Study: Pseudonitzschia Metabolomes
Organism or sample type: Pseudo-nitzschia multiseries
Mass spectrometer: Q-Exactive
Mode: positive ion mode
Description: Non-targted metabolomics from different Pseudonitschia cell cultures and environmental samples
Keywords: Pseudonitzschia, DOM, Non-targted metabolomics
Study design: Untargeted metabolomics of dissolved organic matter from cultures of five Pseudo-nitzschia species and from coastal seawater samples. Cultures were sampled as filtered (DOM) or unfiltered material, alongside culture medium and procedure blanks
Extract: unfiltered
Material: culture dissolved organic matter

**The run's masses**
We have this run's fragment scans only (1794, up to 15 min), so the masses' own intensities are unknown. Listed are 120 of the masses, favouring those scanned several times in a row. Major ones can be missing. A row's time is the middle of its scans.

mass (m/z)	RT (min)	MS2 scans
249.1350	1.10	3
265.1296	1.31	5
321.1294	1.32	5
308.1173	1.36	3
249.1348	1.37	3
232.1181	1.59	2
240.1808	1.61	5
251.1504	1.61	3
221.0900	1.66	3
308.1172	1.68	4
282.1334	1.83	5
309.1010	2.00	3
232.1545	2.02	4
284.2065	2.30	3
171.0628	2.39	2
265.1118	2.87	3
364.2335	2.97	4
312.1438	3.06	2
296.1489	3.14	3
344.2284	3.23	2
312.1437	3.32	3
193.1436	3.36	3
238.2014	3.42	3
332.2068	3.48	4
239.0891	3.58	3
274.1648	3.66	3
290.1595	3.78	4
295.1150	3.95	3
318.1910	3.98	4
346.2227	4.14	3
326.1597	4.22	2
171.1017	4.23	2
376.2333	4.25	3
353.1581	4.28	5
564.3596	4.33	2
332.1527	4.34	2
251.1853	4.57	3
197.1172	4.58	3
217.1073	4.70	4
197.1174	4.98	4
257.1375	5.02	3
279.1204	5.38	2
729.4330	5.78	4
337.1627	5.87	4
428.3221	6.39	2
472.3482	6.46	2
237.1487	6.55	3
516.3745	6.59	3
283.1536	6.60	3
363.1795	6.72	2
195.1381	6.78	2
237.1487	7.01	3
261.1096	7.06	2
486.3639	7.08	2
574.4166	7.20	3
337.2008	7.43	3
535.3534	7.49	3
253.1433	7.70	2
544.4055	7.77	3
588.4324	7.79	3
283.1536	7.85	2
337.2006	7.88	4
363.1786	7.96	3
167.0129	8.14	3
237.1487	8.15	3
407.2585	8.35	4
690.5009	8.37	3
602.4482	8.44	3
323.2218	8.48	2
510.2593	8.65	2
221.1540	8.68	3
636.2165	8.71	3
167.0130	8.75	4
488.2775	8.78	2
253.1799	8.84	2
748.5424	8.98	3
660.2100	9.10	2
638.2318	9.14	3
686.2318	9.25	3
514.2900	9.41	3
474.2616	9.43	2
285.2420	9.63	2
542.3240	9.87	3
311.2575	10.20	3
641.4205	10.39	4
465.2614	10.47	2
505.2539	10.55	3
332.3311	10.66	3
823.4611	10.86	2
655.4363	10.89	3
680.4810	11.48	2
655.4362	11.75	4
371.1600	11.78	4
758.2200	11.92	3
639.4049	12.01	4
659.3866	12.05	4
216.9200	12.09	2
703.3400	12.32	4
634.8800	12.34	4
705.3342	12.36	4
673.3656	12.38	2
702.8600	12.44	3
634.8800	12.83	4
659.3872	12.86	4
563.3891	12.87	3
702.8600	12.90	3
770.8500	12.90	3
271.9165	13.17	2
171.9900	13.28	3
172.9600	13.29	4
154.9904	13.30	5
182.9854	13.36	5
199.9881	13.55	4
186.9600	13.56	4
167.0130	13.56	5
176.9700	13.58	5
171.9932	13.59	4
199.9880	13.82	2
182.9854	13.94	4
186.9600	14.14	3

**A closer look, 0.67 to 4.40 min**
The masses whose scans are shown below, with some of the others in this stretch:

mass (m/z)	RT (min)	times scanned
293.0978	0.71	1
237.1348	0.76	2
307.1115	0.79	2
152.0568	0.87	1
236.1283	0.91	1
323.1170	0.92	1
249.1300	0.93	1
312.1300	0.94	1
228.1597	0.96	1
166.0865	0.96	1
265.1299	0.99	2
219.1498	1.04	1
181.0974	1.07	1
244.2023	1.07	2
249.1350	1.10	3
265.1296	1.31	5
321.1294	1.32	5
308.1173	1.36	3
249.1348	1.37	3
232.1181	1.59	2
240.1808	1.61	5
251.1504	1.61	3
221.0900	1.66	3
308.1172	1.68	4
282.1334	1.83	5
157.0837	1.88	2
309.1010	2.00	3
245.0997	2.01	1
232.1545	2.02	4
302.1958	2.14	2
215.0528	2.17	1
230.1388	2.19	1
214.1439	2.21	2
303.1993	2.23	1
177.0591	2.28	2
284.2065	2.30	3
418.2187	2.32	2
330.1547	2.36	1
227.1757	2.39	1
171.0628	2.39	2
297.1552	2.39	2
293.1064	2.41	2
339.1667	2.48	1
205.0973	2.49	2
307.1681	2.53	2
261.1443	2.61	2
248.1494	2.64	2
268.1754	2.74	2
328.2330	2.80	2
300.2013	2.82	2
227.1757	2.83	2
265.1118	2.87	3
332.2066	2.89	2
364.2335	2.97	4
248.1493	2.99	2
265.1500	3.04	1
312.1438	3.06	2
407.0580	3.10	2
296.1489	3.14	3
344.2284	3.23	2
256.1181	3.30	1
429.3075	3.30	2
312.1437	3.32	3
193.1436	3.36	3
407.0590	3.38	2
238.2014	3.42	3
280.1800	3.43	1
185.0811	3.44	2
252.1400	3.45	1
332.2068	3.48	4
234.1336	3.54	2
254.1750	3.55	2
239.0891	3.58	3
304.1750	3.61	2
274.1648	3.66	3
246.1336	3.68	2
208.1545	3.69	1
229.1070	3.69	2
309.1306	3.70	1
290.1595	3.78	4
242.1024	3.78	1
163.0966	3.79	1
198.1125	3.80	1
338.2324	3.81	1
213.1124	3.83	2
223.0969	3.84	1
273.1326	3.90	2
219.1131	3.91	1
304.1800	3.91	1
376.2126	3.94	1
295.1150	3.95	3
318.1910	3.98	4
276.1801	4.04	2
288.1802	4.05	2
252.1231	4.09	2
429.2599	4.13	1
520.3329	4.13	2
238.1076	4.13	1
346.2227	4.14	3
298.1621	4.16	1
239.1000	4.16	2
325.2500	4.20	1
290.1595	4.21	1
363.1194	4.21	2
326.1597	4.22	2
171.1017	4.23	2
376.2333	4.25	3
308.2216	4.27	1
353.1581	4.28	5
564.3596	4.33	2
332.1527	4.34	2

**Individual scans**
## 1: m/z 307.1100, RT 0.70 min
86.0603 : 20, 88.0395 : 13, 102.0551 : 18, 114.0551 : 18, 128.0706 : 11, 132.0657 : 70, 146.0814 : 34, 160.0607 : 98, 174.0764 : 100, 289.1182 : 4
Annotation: Fragments with one fitting formula: 146.0814 C6H12NO3+, 132.0657 C5H10NO3+, 128.0706 C6H10NO2+, 114.0551 C5H8NO2+, 102.0551 C4H8NO2+, 88.0395 C3H6NO2+, 86.0603 C4H8NO+. No formula scored well. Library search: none.

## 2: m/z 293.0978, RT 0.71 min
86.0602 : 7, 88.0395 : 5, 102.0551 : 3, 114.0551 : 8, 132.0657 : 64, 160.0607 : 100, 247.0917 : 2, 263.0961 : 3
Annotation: C10H16N2O8, seen as [M+H]+. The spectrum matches EDTA, O=C(O)CN(CCN(CC(=O)O)CC(=O)O)CC(=O)O (MSI level 2).
Peak formulas, by exact mass: 86.0602 = C4H8NO+; 88.0395 = C3H6NO2+; 102.0551 = C4H8NO2+ (C6H9NO6 lost); 114.0551 = C5H8NO2+ (C5H9NO6 lost); 132.0657 = C5H10NO3+ (C5H7NO5 lost); 160.0607 = C6H10NO4+ (C4H7NO4 lost); 247.0917 = C9H15N2O6+ (CH2O2 lost)

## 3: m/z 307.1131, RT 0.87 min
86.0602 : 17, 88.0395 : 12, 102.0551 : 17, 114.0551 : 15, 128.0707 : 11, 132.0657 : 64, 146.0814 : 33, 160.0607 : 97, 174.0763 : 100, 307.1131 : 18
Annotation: Likely formula C11H18N2O8 ([M+H]+, ion C11H19N2O8+).
Chance of each structure for C11H18N2O8 [M+H]+: CC(C(=O)O)N(CCN(CC(=O)O)CC(=O)O)CC(=O)O, p=14%; COC(=O)CN(CCN(CC(=O)O)CC(=O)O)CC(=O)O (in silico), p=4%; CC(CN(CC(=O)O)CC(=O)O)N(CC(=O)O)CC(=O)O, p=3%; something else, p=79%
Peak formulas, by exact mass: 86.0602 = C4H8NO+; 88.0395 = C3H6NO2+; 102.0551 = C4H8NO2+; 114.0551 = C5H8NO2+ (C6H11NO6 lost); 128.0707 = C6H10NO2+ (C5H9NO6 lost); 132.0657 = C5H10NO3+ (C6H9NO5 lost); 146.0814 = C6H12NO3+ (C5H7NO5 lost); 160.0607 = C6H10NO4+ (C5H9NO4 lost); 174.0763 = C7H12NO4+ (C4H7NO4 lost); 307.1131 = C11H19N2O8+ (precursor)

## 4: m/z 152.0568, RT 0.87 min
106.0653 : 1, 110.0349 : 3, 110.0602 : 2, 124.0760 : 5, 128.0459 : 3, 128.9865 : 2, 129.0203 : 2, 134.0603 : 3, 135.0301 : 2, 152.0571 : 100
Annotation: Composition C5H6N5O+; not identified further.

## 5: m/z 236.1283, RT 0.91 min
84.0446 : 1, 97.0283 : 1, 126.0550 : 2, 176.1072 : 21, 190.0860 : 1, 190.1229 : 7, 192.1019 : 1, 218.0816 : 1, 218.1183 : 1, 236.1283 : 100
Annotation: Composition C13H18NO3+; not identified further.
Peak formulas, by exact mass: 97.0283 = C5H5O2+ (C8H13NO lost); 126.0550 = C6H8NO2+ (C7H10O lost); 176.1072 = C11H14NO+ (C2H4O2 lost); 190.0860 = C11H12NO2+ (C2H6O lost); 190.1229 = C12H16NO+ (CH2O2 lost); 192.1019 = C11H14NO2+ (C2H4O lost); 218.1183 = C13H16NO2+ (H2O lost); 236.1283 = C13H18NO3+ (precursor)

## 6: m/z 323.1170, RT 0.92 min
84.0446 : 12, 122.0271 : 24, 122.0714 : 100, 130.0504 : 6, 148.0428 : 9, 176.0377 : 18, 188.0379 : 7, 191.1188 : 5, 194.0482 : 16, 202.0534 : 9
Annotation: Ion formula probably C14H19N4O3S+.
Chance of each structure for C14H19N4O3S [M]+: Cc1ncc(C[n+]2csc(CCOC(=O)CO)c2C)c(N)n1, p=21%; something else, p=79%
Peak formulas, by exact mass: 84.0446 = C4H6NO+; 122.0271 = C3H8NO2S+; 122.0714 = C6H8N3+; 130.0504 = C5H8NO3+ (C9H11N3S lost); 148.0428 = C5H10NO2S+ (C9H9N3O lost); 176.0377 = C6H10NO3S+ (C8H9N3 lost); 188.0379 = C7H10NO3S+ (C7H9N3 lost); 191.1188 = C11H15N2O+ (C3H4N2O2S lost); 202.0534 = C8H12NO3S+ (C6H7N3 lost)

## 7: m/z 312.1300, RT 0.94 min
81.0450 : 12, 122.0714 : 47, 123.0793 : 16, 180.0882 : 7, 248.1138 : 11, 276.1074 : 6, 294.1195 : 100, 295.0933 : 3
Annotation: Best formula C12H17N5O5 as [M+H]+; not identified further.
Peak formulas, by exact mass: 81.0450 = C4H5N2+; 122.0714 = C6H8N3+ (C6H10N2O5 lost); 123.0793 = C6H9N3+•; 180.0882 = C7H10N5O+ (C5H8O4 lost); 248.1138 = C11H14N5O2+ (CH2O2 + H2O lost); 294.1195 = C12H16N5O4+ (H2O lost)

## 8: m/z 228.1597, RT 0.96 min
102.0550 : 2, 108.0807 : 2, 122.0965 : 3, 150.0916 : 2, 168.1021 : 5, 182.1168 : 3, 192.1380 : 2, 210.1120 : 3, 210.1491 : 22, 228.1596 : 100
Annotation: Composition C12H22NO3+; not identified further.
Peak formulas, by exact mass: 102.0550 = C4H8NO2+ (C8H14O lost); 108.0807 = C7H10N+ (C5H12O3 lost); 122.0965 = C8H12N+ (C4H10O3 lost); 150.0916 = C9H12NO+; 168.1021 = C9H14NO2+ (C3H8O lost); 192.1380 = C12H18NO+ (2 H2O lost); 210.1491 = C12H20NO2+ (H2O lost); 228.1596 = C12H22NO3+ (precursor)

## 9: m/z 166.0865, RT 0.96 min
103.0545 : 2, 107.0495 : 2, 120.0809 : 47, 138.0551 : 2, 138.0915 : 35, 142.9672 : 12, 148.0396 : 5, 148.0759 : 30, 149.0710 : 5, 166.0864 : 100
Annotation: Composition C9H12NO2+; not identified further.
Peak formulas, by exact mass: 107.0495 = C7H7O+ (C2H5NO lost); 120.0809 = C8H10N+ (CH2O2 lost); 138.0551 = C7H8NO2+ (C2H4 lost); 138.0915 = C8H12NO+ (CO lost); 148.0759 = C9H10NO+ (H2O lost); 166.0864 = C9H12NO2+ (precursor)

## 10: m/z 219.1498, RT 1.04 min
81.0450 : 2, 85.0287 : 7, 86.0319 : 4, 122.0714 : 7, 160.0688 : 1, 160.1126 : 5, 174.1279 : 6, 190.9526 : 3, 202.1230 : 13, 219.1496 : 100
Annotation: Composition C13H19N2O+; not identified further.
Peak formulas, by exact mass: 81.0450 = C4H5N2+ (C9H14O lost); 160.1126 = C11H14N+ (C2H5NO lost); 174.1279 = C12H16N+ (CH3NO lost); 202.1230 = C13H16NO+ (NH3 lost); 219.1496 = C13H19N2O+ (precursor)

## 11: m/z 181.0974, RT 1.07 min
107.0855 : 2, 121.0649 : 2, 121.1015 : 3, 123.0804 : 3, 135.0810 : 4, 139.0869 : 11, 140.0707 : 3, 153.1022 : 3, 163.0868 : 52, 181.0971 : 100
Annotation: Composition C9H13N2O2+; not identified further.
Peak formulas, by exact mass: 107.0855 = C8H11+ (CH2N2O2 lost); 121.0649 = C8H9O+ (CH4N2O lost); 123.0804 = C8H11O+ (CH2N2O lost); 139.0869 = C7H11N2O+ (C2H2O lost); 140.0707 = C7H10NO2+ (C2H3N lost); 153.1022 = C8H13N2O+ (CO lost); 163.0868 = C9H11N2O+ (H2O lost); 181.0971 = C9H13N2O2+ (precursor)

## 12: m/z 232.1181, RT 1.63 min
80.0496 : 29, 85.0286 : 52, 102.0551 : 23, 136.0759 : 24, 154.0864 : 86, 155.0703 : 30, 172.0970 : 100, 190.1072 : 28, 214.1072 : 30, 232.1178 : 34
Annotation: Likely formula C10H17NO5 ([M+H]+, ion C10H18NO5+).
Peak formulas, by exact mass: 80.0496 = C5H6N+ (C5H12O5 lost); 85.0286 = C4H5O2+ (C6H13NO3 lost); 102.0551 = C4H8NO2+ (C6H10O3 lost); 136.0759 = C8H10NO+; 154.0864 = C8H12NO2+ (C2H6O3 lost); 155.0703 = C8H11O3+ (C2H7NO2 lost); 172.0970 = C8H14NO3+ (C2H4O2 lost); 190.1072 = C8H16NO4+ (C2H2O lost); 214.1072 = C10H16NO4+ (H2O lost); 232.1178 = C10H18NO5+ (precursor)

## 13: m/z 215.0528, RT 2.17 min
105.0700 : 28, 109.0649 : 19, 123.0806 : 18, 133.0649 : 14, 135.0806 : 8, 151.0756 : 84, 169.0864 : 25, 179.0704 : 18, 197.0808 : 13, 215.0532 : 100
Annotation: No formula scored well. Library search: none.

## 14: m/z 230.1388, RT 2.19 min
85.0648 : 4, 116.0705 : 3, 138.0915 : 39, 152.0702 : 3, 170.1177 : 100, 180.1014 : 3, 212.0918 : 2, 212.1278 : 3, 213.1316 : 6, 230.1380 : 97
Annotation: Likely formula C11H19NO4 ([M+H]+, ion C11H20NO4+).
Peak formulas, by exact mass: 85.0648 = C5H9O+ (C6H11NO3 lost); 138.0915 = C8H12NO+ (C3H8O3 lost); 170.1177 = C9H16NO2+ (C2H4O2 lost); 230.1380 = C11H20NO4+ (precursor)

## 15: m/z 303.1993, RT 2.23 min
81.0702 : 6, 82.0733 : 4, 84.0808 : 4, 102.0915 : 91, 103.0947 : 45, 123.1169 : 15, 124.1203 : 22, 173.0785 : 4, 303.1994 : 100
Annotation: [M+H]+ of C15H27NO5; best candidate, uncertain: CC1(C)CC(OC(=O)CCC(=O)O)CC(C)(C)N1CCO. The selected precursor is its M+1 isotope peak.

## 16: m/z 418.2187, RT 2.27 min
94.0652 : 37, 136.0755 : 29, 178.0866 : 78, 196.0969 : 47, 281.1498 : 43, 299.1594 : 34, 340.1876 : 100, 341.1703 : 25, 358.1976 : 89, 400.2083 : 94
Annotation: Likely formula C18H31N3O8 ([M+H]+, ion C18H32N3O8+).
Peak formulas, by exact mass: 94.0652 = C6H8N+; 136.0755 = C8H10NO+; 178.0866 = C10H12NO2+; 196.0969 = C10H14NO3+; 281.1498 = C14H21N2O4+ (C4H11NO4 lost); 299.1594 = C14H23N2O5+ (C4H9NO3 lost); 340.1876 = C16H26N3O5+ (C2H6O3 lost); 341.1703 = C16H25N2O6+ (C2H7NO2 lost); 358.1976 = C16H28N3O6+ (C2H4O2 lost); 400.2083 = C18H30N3O7+ (H2O lost)

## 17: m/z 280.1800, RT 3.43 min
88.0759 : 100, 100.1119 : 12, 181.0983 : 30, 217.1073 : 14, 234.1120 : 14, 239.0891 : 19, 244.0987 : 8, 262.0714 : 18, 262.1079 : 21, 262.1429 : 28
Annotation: Fragments with one fitting formula: 100.1119 C6H14N+, 88.0759 C4H10NO+. No formula scored well. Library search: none.

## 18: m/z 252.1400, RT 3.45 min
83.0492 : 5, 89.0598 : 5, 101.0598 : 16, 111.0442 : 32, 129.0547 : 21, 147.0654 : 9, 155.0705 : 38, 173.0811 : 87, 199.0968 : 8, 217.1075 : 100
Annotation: No formula scored well. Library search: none.

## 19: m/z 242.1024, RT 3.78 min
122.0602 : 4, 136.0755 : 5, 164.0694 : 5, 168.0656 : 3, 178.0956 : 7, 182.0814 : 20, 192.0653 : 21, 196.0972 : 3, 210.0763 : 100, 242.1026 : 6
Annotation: Likely formula C11H15NO5 ([M+H]+, ion C11H16NO5+).
Peak formulas, by exact mass: 136.0755 = C8H10NO+ (C3H6O4 lost); 182.0814 = C9H12NO3+ (C2H4O2 lost); 192.0653 = C10H10NO3+; 210.0763 = C10H12NO4+ (CH4O lost); 242.1026 = C11H16NO5+ (precursor)

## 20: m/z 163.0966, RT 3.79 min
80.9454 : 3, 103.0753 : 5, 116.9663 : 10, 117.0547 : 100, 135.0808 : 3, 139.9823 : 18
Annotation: Likely formula C7H14O4 ([M+H]+, ion C7H15O4+).
Peak formulas, by exact mass: 103.0753 = C5H11O2+ (C2H4O2 lost); 117.0547 = C5H9O3+ (C2H6O lost)

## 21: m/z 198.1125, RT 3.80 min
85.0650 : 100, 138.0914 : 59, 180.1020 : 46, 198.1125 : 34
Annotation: Composition C10H16NO3+; not identified further.
Peak formulas, by exact mass: 85.0650 = C5H9O+ (C5H7NO2 lost); 138.0914 = C8H12NO+ (C2H4O2 lost); 180.1020 = C10H14NO2+ (H2O lost); 198.1125 = C10H16NO3+ (precursor)

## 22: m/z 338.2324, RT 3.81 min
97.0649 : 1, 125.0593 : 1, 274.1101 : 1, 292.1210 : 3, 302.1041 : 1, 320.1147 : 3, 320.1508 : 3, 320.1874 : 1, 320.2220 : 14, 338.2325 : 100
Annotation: Ion formula probably C19H32NO4+.
Peak formulas, by exact mass: 97.0649 = C6H9O+; 125.0593 = C7H9O2+; 320.2220 = C19H30NO3+ (H2O lost); 338.2325 = C19H32NO4+ (precursor)

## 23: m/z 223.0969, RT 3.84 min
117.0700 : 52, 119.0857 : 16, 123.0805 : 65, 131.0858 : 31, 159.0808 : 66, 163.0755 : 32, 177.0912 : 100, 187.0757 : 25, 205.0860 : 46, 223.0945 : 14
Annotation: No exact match. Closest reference: a known compound, CC(C(=O)O)=C1CCC2(C)CCC(=O)C(C)C2C1=O ([M+H]+ 265.1434), shifted by -42.0470 (-C3H6). That gives C12H14O4 ([M+H]+). The formula is firmer than the structure.
Peak formulas, by exact mass: 117.0700 = C9H9+ (C3H6O4 lost); 119.0857 = C9H11+ (C3H4O4 lost); 123.0805 = C8H11O+ (C4H4O3 lost); 131.0858 = C10H11+ (C2H4O4 lost); 159.0808 = C11H11O+ (CH2O2 + H2O lost); 163.0755 = C10H11O2+ (C2H4O2 lost); 177.0912 = C11H13O2+ (CH2O2 lost); 187.0757 = C12H11O2+ (2 H2O lost); 205.0860 = C12H13O3+ (H2O lost); 223.0945 = C12H15O4+ (precursor)

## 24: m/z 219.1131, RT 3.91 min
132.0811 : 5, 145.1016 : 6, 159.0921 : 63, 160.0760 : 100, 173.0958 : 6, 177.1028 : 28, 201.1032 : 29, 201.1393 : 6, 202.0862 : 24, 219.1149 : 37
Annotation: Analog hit: C5:0 Serotonin | CCCCC(=O)NCCc1c[nH]c2ccc(O)cc12 | [M+H]+ | delta -42.0470 | -C3H6. That gives C12H14N2O2 ([M+H]+). Treat the relationship as a lead only.
Peak formulas, by exact mass: 132.0811 = C9H10N+ (C3H5NO2 lost); 159.0921 = C10H11N2+ (C2H4O2 lost); 160.0760 = C10H10NO+ (C2H5NO lost); 177.1028 = C10H13N2O+ (C2H2O lost); 201.1032 = C12H13N2O+ (H2O lost); 202.0862 = C12H12NO2+ (NH3 lost); 219.1149 = C12H15N2O2+ (precursor)

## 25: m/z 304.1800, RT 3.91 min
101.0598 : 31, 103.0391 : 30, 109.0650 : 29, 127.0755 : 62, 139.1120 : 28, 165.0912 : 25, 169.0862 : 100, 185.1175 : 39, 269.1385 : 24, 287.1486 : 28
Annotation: Fragments with one fitting formula: 139.1120 C9H15O+, 127.0755 C7H11O2+, 109.0650 C7H9O+, 103.0391 C4H7O3+, 101.0598 C5H9O2+. No formula scored well. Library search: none.

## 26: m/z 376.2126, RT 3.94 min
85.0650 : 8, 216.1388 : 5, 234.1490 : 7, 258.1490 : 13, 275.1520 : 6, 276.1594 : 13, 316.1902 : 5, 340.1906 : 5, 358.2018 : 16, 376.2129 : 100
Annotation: Composition C21H30NO5+; not identified further.
Peak formulas, by exact mass: 85.0650 = C5H9O+; 216.1388 = C14H18NO+ (C7H12O4 lost); 234.1490 = C14H20NO2+ (C7H10O3 lost); 258.1490 = C16H20NO2+ (C5H10O3 lost); 275.1520 = C16H21NO3+•; 276.1594 = C16H22NO3+ (C5H8O2 lost); 316.1902 = C19H26NO3+ (C2H4O2 lost); 340.1906 = C21H26NO3+ (2 H2O lost); 358.2018 = C21H28NO4+ (H2O lost); 376.2129 = C21H30NO5+ (precursor)

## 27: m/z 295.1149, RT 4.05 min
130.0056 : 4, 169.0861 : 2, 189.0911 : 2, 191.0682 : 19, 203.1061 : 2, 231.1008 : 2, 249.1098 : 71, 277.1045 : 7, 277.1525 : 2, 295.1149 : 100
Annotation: Composition C13H20NaO6+; not identified further. This ion alone may not settle the call.
Peak formulas, by exact mass: 191.0682 = C9H12NaO3+ (C4H8O3 lost); 249.1098 = C12H18NaO4+ (CH2O2 lost); 277.1045 = C13H18NaO5+ (H2O lost); 295.1149 = C13H20NaO6+ (precursor)

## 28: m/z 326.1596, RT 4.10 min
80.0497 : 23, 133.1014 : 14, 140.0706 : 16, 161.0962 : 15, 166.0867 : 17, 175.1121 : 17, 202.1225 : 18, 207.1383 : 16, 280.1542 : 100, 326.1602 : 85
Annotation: Level 3: related to the [M+H]+ ion of 3-Pyrrolidineacetic acid, 2-carboxy-4-[(1Z,3E,5R)-5-carboxy-1-methyl-1,3-hexadien-1-yl]-, (2S,3S,4S)-, CC(=CC=CC(C)C(=O)O)C1CNC(C(=O)O)C1CC(=O)O, with +CH2 (+14.0157 Da). Formula C16H23NO6, [M+H]+. Likely change: one more CH2 (methylated form or homolog). The link is tentative.
Peak formulas, by exact mass: 80.0497 = C5H6N+; 133.1014 = C10H13+ (C6H11NO6 lost); 140.0706 = C7H10NO2+ (C9H14O4 lost); 161.0962 = C11H13O+ (C5H11NO5 lost); 166.0867 = C9H12NO2+ (C7H12O4 lost); 175.1121 = C12H15O+ (C4H9NO5 lost); 202.1225 = C13H16NO+ (C3H8O5 lost); 207.1383 = C13H19O2+ (C3H5NO4 lost); 280.1542 = C15H22NO4+ (CH2O2 lost); 326.1602 = C16H24NO6+ (precursor)

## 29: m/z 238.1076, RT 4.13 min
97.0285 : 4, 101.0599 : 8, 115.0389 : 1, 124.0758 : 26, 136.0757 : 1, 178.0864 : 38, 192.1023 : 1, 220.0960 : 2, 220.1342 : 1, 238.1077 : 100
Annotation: Composition C12H16NO4+; not identified further.
Peak formulas, by exact mass: 97.0285 = C5H5O2+ (C7H11NO2 lost); 101.0599 = C5H9O2+ (C7H7NO2 lost); 124.0758 = C7H10NO+ (C5H6O3 lost); 178.0864 = C10H12NO2+ (C2H4O2 lost); 238.1077 = C12H16NO4+ (precursor)

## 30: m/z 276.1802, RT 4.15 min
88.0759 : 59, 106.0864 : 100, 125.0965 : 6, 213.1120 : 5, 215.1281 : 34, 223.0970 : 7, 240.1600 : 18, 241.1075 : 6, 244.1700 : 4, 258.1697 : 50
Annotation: Likely formula C13H25NO5 ([M+H]+, ion C13H26NO5+).
Chance of each structure for C13H25NO5 [M+H]+: O=C(O)CCCCCCCC(=O)OCCNCCO (in silico), p=19%; O=C(O)CCCCCCCC(=O)N(CCO)CCO (in silico), p=5%; something else, p=76%
Peak formulas, by exact mass: 88.0759 = C4H10NO+ (C9H16O4 lost); 106.0864 = C4H12NO2+ (C9H14O3 lost); 125.0965 = C8H13O+ (C5H13NO4 lost); 213.1120 = C11H17O4+; 215.1281 = C11H19O4+ (C2H7NO lost); 240.1600 = C13H22NO3+ (2 H2O lost); 258.1697 = C13H24NO4+ (H2O lost)

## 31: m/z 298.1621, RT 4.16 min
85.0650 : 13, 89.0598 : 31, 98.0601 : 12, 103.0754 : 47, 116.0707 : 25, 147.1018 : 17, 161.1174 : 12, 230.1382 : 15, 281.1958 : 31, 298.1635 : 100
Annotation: Likely formula C13H25NO5 ([M+Na]+, ion C13H25NNaO5+). This ion alone may not settle the call.
Peak formulas, by exact mass: 85.0650 = C5H9O+; 89.0598 = C4H9O2+; 98.0601 = C5H8NO+; 103.0754 = C5H11O2+ (C8H14NNaO3 lost); 116.0707 = C5H10NO2+ (C8H15NaO3 lost); 147.1018 = C7H15O3+ (C6H10NNaO2 lost); 161.1174 = C8H17O3+ (C5H8NNaO2 lost); 230.1382 = C11H20NO4+ (C2H5NaO lost); 298.1635 = C13H25NNaO5+ (precursor)

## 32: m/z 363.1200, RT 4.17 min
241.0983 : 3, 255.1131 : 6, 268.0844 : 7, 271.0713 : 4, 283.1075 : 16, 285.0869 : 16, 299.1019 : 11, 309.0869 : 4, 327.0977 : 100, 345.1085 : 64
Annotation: Likely formula C17H18N2O7 ([M+H]+, ion C17H19N2O7+).
Peak formulas, by exact mass: 255.1131 = C15H15N2O2+ (C2H4O5 lost); 271.0713 = C14H11N2O4+ (C3H8O3 lost); 283.1075 = C16H15N2O3+ (CH4O4 lost); 285.0869 = C15H13N2O4+ (C2H6O3 lost); 299.1019 = C16H15N2O4+ (CH2O2 + H2O lost); 309.0869 = C17H13N2O4+ (3 H2O lost); 327.0977 = C17H15N2O5+ (2 H2O lost); 345.1085 = C17H17N2O6+ (H2O lost)

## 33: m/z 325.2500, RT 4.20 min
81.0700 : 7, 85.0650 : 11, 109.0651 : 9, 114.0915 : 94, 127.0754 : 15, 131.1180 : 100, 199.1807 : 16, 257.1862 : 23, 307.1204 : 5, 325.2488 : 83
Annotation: Composition C18H33N2O3+; not identified further.
Peak formulas, by exact mass: 81.0700 = C6H9+; 85.0650 = C5H9O+; 109.0651 = C7H9O+; 114.0915 = C6H12NO+; 127.0754 = C7H11O2+ (C11H22N2O lost); 131.1180 = C6H15N2O+ (C12H18O2 lost); 199.1807 = C11H23N2O+ (C7H10O2 lost); 257.1862 = C13H25N2O3+ (C5H8 lost); 325.2488 = C18H33N2O3+ (precursor)

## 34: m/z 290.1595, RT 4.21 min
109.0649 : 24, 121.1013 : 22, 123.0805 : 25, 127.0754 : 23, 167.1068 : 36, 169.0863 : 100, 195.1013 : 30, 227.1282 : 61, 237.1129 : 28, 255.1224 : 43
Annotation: Composition C13H24NO6+; not identified further.
Peak formulas, by exact mass: 109.0649 = C7H9O+ (C6H15NO5 lost); 121.1013 = C9H13+ (C4H11NO6 lost); 123.0805 = C8H11O+ (C5H13NO5 lost); 127.0754 = C7H11O2+ (C6H13NO4 lost); 167.1068 = C10H15O2+ (C3H9NO4 lost); 169.0863 = C9H13O3+ (C4H11NO3 lost); 195.1013 = C11H15O3+; 227.1282 = C12H19O4+ (CH5NO2 lost); 237.1129 = C13H17O4+ (2 H2O + NH3 lost); 255.1224 = C13H19O5+ (H2O + NH3 lost)

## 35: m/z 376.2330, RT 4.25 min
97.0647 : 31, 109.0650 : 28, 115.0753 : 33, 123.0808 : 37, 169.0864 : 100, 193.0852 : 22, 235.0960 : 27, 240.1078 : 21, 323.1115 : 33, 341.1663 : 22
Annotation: Ion formula probably C18H34NO7+. A better scan would help confirm this.
Peak formulas, by exact mass: 97.0647 = C6H9O+; 109.0650 = C7H9O+; 115.0753 = C6H11O2+; 123.0808 = C8H11O+; 169.0864 = C9H13O3+; 240.1078 = C8H18NO7+ (C10H16 lost)

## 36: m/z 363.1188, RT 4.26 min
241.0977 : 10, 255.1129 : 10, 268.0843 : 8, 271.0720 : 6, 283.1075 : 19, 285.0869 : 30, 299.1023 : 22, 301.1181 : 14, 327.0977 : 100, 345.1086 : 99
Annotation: Likely formula C17H18N2O7 ([M+H]+, ion C17H19N2O7+).
Peak formulas, by exact mass: 241.0977 = C14H13N2O2+ (C3H6O5 lost); 255.1129 = C15H15N2O2+ (C2H4O5 lost); 271.0720 = C14H11N2O4+ (C3H8O3 lost); 283.1075 = C16H15N2O3+ (CH4O4 lost); 285.0869 = C15H13N2O4+ (C2H6O3 lost); 299.1023 = C16H15N2O4+ (CH2O2 + H2O lost); 301.1181 = C16H17N2O4+ (CH2O3 lost); 327.0977 = C17H15N2O5+ (2 H2O lost); 345.1086 = C17H17N2O6+ (H2O lost)

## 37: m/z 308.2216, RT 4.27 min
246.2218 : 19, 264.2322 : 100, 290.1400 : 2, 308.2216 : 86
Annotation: Ion formula probably C18H30NO3+.
Peak formulas, by exact mass: 246.2218 = C17H28N+ (CH2O3 lost); 264.2322 = C17H30NO+ (CO2 lost); 308.2216 = C18H30NO3+ (precursor)

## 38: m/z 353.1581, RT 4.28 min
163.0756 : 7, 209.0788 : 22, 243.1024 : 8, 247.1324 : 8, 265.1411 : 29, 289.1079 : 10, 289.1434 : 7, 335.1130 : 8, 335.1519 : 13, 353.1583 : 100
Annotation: Likely formula C18H24O7 ([M+H]+, ion C18H25O7+). A better scan would help confirm this.
Peak formulas, by exact mass: 163.0756 = C10H11O2+ (C8H14O5 lost); 243.1024 = C15H15O3+; 247.1324 = C15H19O3+ (C3H6O4 lost); 289.1079 = C16H17O5+; 289.1434 = C17H21O4+ (CH2O2 + H2O lost); 353.1583 = C18H25O7+ (precursor)

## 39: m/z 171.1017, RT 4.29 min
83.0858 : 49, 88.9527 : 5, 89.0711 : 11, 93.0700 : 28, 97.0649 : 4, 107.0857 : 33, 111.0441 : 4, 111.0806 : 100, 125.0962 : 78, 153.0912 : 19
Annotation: Likely formula C9H14O3 ([M+H]+, ion C9H15O3+).
Peak formulas, by exact mass: 83.0858 = C6H11+ (C3H4O3 lost); 93.0700 = C7H9+ (C2H6O3 lost); 107.0857 = C8H11+ (CH2O2 + H2O lost); 111.0806 = C7H11O+ (C2H4O2 lost); 125.0962 = C8H13O+ (CH2O2 lost); 153.0912 = C9H13O2+ (H2O lost)

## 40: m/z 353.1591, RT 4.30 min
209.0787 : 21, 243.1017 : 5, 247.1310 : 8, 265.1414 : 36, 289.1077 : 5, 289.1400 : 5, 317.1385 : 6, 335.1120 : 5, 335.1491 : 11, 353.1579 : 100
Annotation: Composition C18H25O7+; not identified further. A better scan would help confirm this.

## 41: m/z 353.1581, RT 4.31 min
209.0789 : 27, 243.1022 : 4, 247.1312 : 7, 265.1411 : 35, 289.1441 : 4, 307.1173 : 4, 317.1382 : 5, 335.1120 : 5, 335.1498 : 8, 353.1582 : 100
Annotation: Ion formula probably C18H25O7+. A better scan would help confirm this.

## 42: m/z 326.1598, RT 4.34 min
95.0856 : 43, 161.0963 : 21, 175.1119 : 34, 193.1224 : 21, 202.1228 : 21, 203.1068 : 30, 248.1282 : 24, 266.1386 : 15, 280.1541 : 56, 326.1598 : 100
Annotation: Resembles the [M+H]+ spectrum of 3-Pyrrolidineacetic acid, 2-carboxy-4-[(1Z,3E,5R)-5-carboxy-1-methyl-1,3-hexadien-1-yl]-, (2S,3S,4S)- (CC(=CC=CC(C)C(=O)O)C1CNC(C(=O)O)C1CC(=O)O, m/z 312.1442); the precursor differs by +CH2. That gives C16H23NO6 ([M+H]+). Most simply one more CH2 (methylated form or homolog), position undetermined. The scaffold is a hypothesis.
Peak formulas, by exact mass: 95.0856 = C7H11+; 161.0963 = C11H13O+ (C5H11NO5 lost); 175.1119 = C12H15O+ (C4H9NO5 lost); 193.1224 = C12H17O2+ (C4H7NO4 lost); 202.1228 = C13H16NO+ (C3H8O5 lost); 203.1068 = C13H15O2+ (C3H9NO4 lost); 248.1282 = C14H18NO3+ (C2H6O3 lost); 266.1386 = C14H20NO4+ (C2H4O2 lost); 280.1541 = C15H22NO4+ (CH2O2 lost); 326.1598 = C16H24NO6+ (precursor)

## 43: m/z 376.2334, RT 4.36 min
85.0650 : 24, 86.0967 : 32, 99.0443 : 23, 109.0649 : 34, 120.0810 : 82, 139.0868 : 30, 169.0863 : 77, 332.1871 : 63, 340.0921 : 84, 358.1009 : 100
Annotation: Ion formula probably C18H34NO7+. A better scan would help confirm this.

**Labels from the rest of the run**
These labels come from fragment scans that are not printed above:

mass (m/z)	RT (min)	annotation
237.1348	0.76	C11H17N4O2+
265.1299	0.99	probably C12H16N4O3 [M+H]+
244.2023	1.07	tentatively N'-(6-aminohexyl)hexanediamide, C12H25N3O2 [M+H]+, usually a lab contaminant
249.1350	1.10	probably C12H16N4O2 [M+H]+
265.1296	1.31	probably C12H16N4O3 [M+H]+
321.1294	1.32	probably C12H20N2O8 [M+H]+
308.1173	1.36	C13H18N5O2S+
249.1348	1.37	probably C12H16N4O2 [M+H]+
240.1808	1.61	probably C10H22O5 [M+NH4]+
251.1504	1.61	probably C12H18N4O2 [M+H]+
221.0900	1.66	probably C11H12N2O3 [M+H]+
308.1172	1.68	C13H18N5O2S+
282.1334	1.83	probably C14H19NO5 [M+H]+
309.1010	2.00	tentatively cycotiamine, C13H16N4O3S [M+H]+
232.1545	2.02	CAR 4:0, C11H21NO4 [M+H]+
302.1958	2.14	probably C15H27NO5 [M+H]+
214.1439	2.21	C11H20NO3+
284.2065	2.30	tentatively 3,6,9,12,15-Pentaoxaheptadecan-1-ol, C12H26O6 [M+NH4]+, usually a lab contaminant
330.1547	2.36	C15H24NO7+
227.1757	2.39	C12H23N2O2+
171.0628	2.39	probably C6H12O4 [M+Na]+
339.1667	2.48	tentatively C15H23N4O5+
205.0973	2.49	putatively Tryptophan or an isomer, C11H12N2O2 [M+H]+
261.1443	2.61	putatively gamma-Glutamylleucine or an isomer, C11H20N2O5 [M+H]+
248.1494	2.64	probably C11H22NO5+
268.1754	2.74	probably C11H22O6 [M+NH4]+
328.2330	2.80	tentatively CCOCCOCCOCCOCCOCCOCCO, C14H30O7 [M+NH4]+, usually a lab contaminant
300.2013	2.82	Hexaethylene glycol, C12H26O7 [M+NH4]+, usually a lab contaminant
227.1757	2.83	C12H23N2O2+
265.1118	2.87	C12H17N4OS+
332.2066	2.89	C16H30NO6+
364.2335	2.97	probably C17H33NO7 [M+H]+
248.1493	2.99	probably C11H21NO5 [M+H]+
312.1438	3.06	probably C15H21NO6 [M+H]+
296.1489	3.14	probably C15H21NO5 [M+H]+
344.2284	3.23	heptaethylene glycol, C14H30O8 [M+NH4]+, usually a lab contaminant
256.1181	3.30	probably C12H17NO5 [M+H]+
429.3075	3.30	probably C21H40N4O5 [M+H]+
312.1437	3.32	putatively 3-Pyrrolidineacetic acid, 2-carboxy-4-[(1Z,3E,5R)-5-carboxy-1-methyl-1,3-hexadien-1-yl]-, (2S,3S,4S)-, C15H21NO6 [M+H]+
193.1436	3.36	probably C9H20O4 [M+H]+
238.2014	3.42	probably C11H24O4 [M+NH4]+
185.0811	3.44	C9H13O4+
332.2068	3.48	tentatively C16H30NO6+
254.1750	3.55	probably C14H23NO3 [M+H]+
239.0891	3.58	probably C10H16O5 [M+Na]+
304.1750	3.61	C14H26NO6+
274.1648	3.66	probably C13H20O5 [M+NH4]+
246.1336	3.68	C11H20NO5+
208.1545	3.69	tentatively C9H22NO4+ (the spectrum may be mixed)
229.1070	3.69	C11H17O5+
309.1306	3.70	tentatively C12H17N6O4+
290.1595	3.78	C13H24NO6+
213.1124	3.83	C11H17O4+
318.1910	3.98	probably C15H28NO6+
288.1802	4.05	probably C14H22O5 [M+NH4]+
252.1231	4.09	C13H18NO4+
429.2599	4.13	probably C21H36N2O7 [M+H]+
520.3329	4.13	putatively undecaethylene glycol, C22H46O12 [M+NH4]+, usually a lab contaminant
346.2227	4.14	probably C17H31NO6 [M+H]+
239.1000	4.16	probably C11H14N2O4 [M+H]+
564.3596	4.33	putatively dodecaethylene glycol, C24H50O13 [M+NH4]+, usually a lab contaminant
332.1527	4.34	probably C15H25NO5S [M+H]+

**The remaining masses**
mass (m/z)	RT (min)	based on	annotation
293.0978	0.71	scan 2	putatively EDTA, C10H16N2O8 [M+H]+, usually a lab contaminant
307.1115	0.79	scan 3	probably C11H18N2O8 [M+H]+
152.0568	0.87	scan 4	probably C5H6N5O+
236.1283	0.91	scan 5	C13H18NO3+
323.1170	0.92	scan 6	tentatively C14H19N4O3S+
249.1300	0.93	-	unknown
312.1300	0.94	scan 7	probably C12H17N5O5 [M+H]+
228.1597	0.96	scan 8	C12H22NO3+
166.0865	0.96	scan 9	C9H12NO2+
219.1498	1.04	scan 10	C13H19N2O+
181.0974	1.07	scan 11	C9H13N2O2+
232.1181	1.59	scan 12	probably C10H17NO5 [M+H]+
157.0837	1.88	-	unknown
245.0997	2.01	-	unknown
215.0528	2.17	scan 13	unknown
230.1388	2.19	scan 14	probably C11H19NO4 [M+H]+
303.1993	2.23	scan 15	perhaps an isotope peak of C15H28NO5+
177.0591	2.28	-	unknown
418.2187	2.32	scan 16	probably C18H31N3O8 [M+H]+
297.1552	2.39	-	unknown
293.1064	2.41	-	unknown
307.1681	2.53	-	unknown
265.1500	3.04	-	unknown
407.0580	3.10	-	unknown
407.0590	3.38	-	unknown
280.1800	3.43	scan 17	unknown
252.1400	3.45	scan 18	unknown
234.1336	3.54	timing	probably [M+NH4]+ of the molecule that gives 239.0891 (C10H16O5)
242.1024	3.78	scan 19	probably C11H15NO5 [M+H]+
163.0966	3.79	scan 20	probably C7H14O4 [M+H]+
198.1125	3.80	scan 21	C10H16NO3+
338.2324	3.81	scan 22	tentatively C19H32NO4+
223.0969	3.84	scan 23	probably C12H14O4 [M+H]+
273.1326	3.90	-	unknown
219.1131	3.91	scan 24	probably C12H14N2O2 [M+H]+
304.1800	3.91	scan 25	unknown
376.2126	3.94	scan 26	C21H30NO5+
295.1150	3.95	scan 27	probably C13H20NaO6+
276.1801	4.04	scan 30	probably C13H25NO5 [M+H]+
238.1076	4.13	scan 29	C12H16NO4+
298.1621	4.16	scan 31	probably C13H25NO5 [M+Na]+
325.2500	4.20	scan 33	C18H33N2O3+
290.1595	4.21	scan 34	C13H24NO6+
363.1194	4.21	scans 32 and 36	probably C17H18N2O7 [M+H]+
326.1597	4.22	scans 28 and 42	probably C16H23NO6 [M+H]+
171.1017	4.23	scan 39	probably C9H14O3 [M+H]+
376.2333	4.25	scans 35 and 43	tentatively C18H34NO7+
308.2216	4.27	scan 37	tentatively C18H30NO3+
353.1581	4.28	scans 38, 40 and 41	probably C18H24O7 [M+H]+

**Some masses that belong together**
- At 3.58 min, 2 masses probably come from one molecule, C10H16O5: 239.0891 [M+Na]+ and 234.1336 [M+NH4]+.